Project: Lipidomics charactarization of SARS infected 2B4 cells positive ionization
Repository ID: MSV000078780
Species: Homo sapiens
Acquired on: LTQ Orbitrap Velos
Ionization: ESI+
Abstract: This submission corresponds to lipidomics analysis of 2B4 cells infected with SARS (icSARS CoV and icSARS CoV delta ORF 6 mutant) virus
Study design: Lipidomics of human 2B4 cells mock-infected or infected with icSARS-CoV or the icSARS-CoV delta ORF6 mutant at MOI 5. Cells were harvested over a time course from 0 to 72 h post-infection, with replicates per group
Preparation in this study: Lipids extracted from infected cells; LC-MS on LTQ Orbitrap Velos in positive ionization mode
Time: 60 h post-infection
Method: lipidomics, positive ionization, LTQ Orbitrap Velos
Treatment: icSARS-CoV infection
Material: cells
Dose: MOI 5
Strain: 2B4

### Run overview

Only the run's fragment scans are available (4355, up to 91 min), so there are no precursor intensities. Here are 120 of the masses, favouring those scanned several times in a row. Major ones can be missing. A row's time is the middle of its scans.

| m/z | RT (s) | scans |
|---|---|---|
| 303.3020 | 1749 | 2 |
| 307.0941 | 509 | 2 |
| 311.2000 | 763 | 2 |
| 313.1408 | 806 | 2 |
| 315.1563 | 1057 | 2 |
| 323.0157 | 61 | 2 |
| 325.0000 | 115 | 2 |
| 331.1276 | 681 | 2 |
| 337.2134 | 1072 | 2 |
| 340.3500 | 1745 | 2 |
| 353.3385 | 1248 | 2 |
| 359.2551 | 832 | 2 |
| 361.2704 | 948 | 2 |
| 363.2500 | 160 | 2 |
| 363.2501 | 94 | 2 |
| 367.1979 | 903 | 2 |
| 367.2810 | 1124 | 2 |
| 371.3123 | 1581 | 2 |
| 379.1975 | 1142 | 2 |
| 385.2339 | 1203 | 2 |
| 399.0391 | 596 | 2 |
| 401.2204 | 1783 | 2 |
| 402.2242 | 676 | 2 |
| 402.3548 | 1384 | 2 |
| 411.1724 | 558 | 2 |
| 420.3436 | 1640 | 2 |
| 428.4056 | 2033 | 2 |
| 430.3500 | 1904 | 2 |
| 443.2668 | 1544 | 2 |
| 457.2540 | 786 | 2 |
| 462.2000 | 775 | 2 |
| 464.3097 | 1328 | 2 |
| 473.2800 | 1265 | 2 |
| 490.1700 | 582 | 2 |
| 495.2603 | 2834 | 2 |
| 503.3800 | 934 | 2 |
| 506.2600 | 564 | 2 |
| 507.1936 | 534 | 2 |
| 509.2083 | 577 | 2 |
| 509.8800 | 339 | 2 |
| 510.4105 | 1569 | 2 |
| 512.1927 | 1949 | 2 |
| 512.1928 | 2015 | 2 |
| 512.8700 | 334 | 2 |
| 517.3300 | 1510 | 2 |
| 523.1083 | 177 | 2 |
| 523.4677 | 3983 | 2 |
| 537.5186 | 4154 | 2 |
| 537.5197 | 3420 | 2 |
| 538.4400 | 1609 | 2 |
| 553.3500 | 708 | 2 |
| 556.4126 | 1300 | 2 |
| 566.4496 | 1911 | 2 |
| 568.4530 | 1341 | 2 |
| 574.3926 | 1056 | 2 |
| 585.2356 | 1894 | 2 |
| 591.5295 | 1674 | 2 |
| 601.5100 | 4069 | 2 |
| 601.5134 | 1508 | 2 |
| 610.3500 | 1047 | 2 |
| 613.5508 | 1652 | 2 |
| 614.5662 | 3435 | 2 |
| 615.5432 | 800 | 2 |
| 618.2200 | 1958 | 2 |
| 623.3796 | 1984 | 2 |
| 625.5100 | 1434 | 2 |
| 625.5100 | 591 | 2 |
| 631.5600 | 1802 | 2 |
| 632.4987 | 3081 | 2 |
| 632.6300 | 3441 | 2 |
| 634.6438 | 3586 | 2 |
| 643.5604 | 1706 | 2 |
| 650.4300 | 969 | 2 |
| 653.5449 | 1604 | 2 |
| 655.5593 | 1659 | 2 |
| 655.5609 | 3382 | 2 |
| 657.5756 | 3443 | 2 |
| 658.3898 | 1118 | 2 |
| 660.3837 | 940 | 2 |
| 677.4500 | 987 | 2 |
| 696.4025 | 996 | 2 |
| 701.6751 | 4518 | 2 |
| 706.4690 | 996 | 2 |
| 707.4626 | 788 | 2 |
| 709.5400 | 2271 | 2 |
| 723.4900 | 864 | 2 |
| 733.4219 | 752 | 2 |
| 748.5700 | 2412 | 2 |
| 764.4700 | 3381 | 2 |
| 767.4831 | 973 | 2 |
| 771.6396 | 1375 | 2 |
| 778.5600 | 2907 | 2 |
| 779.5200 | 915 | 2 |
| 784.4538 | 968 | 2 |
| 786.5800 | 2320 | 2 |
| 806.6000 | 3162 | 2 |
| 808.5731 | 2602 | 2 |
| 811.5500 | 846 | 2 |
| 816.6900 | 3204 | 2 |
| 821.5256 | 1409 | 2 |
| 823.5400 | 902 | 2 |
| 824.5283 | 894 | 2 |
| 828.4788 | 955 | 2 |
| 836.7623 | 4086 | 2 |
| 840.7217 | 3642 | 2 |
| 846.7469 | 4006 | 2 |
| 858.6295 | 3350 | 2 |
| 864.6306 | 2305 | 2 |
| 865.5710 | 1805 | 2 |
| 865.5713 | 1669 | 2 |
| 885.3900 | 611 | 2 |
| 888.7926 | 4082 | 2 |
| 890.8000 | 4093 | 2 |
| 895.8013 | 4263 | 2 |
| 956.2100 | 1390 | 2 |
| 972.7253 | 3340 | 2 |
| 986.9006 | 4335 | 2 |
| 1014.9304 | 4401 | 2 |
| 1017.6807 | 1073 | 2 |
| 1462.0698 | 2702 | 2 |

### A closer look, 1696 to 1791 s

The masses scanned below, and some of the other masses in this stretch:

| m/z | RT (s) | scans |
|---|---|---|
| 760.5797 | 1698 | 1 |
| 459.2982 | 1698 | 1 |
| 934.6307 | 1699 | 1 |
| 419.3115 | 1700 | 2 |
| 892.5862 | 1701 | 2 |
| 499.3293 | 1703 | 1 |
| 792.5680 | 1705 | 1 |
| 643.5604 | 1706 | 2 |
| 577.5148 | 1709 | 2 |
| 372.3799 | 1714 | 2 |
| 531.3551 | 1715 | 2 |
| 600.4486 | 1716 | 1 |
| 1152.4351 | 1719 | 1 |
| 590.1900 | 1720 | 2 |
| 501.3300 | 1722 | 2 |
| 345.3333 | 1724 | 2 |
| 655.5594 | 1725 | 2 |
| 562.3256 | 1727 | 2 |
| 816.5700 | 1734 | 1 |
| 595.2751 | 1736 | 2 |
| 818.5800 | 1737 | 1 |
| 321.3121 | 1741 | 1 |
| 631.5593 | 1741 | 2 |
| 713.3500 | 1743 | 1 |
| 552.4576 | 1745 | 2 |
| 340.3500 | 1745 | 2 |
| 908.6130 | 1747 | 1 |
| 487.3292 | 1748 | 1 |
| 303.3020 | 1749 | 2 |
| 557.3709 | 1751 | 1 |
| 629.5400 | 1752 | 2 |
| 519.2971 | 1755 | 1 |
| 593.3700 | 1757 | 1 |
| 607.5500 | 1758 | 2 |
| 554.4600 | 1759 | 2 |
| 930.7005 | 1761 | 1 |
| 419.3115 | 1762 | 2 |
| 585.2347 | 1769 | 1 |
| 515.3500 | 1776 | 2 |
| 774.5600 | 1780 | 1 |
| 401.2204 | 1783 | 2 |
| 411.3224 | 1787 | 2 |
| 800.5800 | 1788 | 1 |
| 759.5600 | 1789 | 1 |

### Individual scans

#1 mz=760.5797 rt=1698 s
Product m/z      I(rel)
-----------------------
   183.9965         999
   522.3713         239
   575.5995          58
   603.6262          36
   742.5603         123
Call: Ion formula C42H83NO8P+; adduct and structure open. A better scan would help confirm this.

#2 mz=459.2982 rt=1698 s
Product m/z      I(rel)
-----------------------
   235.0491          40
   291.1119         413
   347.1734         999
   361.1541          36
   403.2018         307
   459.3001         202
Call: Likely formula C28H43O3P ([M+H]+, ion C28H44O3P+). (p = 0.80). Likely class: Benzene and substituted derivatives.
Structure candidates for C28H43O3P [M+H]+, most likely first:
  bis(2,4-ditert-butylphenyl) hydrogen phosphite, CC(C)(C)c1ccc(OP(O)Oc2ccc(C(C)(C)C)cc2C(C)(C)C)c(C(C)(C)C)c1 0.24
  CC(C)(C)CC(C)(C)c1ccc(OP(O)Oc2ccc(C(C)(C)CC(C)(C)C)cc2)cc1 0.05
  bis(3,4-ditert-butylphenyl) hydrogen phosphite, CC(C)(C)c1ccc(OP(O)Oc2ccc(C(C)(C)C)c(C(C)(C)C)c2)cc1C(C)(C)C 0.05
  bis(4-tert-butylphenyl) 2-ethylhexyl phosphite, CCCCC(CC)COP(Oc1ccc(C(C)(C)C)cc1)Oc1ccc(C(C)(C)C)cc1 0.04
  bis(2,6-ditert-butylphenyl) hydrogen phosphite, CC(C)(C)c1cccc(C(C)(C)C)c1OP(O)Oc1c(C(C)(C)C)cccc1C(C)(C)C 0.04
  other 0.58

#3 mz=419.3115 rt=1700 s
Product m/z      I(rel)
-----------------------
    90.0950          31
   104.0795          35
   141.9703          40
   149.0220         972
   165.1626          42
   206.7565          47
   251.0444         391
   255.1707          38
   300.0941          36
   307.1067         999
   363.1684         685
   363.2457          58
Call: Likely formula C26H42O4 ([M+H]+, ion C26H43O4+). Much of the strong signal is not assigned to this ion.

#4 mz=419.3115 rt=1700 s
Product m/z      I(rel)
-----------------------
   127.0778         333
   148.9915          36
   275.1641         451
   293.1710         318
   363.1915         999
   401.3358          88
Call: Ion formula C26H43O4+; adduct and structure open. A better scan would help confirm this. Much of the strong signal is not assigned to this ion.

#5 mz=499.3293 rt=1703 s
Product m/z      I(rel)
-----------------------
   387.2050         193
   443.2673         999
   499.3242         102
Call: Tentative formulas, best first: C31H48O3P+ 0.12. Precursor loses C4H8 to 443.2673.

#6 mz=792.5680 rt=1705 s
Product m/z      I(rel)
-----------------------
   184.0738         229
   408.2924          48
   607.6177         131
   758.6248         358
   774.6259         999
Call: Tentative composition C42H83NO10P+. Much of the strong signal is not assigned to this ion.

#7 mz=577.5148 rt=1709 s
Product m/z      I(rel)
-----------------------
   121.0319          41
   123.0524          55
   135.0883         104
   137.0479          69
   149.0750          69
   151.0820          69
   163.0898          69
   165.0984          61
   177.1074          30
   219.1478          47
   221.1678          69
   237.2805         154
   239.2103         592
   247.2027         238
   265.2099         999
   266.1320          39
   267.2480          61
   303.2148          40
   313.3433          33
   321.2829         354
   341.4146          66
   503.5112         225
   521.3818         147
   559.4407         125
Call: Ion formula C37H69O4+; adduct and structure open. A better scan would help confirm this.

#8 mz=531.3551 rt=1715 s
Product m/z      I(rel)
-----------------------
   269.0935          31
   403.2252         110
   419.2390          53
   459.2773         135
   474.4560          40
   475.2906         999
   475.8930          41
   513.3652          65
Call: Tentative composition C32H52O4P+. A better scan would help confirm this. Much of the strong signal is not assigned to this ion.

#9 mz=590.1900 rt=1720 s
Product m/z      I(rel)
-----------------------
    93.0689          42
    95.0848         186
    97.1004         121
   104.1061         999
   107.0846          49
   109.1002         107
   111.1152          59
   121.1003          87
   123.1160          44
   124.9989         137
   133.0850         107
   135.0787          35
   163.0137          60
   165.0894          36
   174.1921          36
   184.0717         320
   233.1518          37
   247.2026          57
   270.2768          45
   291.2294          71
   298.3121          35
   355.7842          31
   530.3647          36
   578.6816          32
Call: By mass alone: 133.0850 C6H13O3+, 109.1002 C8H13+, 104.1061 C5H14NO+, 97.1004 C7H13+, 95.0848 C7H11+.

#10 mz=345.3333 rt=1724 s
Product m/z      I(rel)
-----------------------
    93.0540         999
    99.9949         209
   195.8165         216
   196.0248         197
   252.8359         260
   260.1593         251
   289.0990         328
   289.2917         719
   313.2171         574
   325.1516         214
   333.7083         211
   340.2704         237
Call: Tentative composition C21H45O3+.

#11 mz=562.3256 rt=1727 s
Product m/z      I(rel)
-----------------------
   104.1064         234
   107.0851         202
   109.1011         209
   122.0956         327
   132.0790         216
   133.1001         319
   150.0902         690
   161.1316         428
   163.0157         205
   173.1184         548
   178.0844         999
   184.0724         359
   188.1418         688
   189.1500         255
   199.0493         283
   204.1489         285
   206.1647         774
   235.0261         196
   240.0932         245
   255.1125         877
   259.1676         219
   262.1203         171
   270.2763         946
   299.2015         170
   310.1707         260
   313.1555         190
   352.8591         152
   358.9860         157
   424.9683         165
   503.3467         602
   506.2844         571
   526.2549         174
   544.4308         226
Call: By mass alone: 161.1316 C12H17+, 150.0902 C9H12NO+, 133.1001 C10H13+, 122.0956 C8H12N+, 104.1064 C5H14NO+.

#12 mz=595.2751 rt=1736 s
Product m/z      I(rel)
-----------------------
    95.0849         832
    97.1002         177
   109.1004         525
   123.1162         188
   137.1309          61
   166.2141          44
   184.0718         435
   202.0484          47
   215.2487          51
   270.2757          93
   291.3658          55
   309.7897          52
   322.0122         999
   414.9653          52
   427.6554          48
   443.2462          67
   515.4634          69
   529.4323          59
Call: Tentative formulas, best first: C36H39N2O6+ 0.24. By mass alone: 137.1309 C10H17+, 123.1162 C9H15+, 109.1004 C8H13+, 97.1002 C7H13+, 95.0849 C7H11+.

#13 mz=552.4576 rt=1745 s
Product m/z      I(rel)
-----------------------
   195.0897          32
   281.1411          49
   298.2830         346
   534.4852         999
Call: Tentative composition C33H62NO5+. A better scan would help confirm this.

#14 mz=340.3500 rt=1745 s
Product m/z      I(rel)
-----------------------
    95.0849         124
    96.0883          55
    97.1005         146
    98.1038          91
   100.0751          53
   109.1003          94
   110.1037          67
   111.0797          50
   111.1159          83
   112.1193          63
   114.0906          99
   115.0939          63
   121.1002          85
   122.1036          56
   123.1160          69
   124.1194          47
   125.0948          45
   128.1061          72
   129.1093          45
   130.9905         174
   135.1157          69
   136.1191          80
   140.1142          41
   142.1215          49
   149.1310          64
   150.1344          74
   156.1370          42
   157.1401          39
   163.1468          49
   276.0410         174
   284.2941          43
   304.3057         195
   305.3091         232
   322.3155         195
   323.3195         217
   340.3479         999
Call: By mass alone: 121.1002 C9H13+, 114.0906 C6H12NO+, 109.1003 C8H13+, 97.1005 C7H13+, 95.0849 C7H11+.

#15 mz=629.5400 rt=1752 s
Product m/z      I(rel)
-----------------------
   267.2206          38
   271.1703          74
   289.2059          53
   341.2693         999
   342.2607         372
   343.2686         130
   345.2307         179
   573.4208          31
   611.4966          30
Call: Tentative formulas, best first: C36H73N2O6+ 0.17.

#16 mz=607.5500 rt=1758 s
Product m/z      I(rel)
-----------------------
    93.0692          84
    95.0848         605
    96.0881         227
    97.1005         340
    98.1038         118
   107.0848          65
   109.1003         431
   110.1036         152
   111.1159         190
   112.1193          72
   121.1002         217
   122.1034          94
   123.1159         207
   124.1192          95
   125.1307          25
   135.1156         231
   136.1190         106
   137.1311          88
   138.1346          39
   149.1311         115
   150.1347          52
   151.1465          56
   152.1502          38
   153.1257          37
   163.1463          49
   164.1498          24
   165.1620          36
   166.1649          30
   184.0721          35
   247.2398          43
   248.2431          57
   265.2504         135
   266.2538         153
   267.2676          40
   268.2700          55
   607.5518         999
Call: By mass alone: 135.1156 C10H15+, 121.1002 C9H13+, 109.1003 C8H13+, 97.1005 C7H13+, 95.0848 C7H11+.

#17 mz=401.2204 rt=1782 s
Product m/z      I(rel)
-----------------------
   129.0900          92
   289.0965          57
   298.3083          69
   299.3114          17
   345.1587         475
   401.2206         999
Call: Tentative formulas, best first: C14H33N4O9+ 0.17. Precursor loses C4H8 to 345.1587. By mass alone: 129.0900 C7H13O2+.

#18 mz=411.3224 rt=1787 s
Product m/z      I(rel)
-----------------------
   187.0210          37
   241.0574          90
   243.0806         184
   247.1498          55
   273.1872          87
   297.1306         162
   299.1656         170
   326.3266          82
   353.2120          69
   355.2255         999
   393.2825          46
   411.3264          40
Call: Ion formula C28H43O2+; adduct and structure open. A better scan would help confirm this. Much of the strong signal is not assigned to this ion.

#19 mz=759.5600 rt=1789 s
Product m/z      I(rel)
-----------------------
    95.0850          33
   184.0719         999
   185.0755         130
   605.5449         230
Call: Tentative formulas, best first: C41H80N2O8P+ 0.39.

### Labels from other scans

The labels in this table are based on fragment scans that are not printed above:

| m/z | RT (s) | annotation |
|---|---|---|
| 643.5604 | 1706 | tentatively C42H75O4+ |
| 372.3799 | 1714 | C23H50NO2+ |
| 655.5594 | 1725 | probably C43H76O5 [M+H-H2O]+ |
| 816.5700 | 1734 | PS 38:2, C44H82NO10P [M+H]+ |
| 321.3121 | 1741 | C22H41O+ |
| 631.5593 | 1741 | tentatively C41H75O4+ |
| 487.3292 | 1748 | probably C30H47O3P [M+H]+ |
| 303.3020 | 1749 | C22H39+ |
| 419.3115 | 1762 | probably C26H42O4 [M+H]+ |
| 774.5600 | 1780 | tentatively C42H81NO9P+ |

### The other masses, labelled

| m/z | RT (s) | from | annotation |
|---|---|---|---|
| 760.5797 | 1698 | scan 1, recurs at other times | probably C42H83NO8P+ (perhaps background, or a peak's tail) |
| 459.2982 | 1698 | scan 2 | probably C28H43O3P [M+H]+ |
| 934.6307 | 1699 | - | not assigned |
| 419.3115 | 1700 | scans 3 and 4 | probably C26H42O4 [M+H]+ (the spectrum may be mixed) |
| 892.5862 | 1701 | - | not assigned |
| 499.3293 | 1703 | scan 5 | not assigned |
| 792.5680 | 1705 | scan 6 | tentatively C42H83NO10P+ (the spectrum may be mixed) |
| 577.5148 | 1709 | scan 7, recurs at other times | probably C37H69O4+ (perhaps background, or a peak's tail) |
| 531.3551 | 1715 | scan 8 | tentatively C32H52O4P+ (the spectrum may be mixed) |
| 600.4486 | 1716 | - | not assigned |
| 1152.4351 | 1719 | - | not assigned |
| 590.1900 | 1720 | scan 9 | not assigned |
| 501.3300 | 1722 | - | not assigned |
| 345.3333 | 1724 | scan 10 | tentatively C21H45O3+ |
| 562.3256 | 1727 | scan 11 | not assigned |
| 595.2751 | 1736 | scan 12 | not assigned |
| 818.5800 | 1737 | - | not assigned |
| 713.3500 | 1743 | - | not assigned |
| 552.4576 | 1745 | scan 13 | tentatively C33H62NO5+ |
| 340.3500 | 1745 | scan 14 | not assigned |
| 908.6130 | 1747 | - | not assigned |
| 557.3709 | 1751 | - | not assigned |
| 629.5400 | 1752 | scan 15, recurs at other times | not assigned (perhaps background, or a peak's tail) |
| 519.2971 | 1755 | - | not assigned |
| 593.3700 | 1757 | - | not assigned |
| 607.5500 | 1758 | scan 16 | not assigned |
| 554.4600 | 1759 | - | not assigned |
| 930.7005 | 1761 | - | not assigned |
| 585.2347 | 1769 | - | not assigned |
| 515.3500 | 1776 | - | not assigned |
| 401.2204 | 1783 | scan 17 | not assigned |
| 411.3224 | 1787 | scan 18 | probably C28H43O2+ (the spectrum may be mixed) |
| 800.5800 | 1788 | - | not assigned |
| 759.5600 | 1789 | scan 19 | not assigned |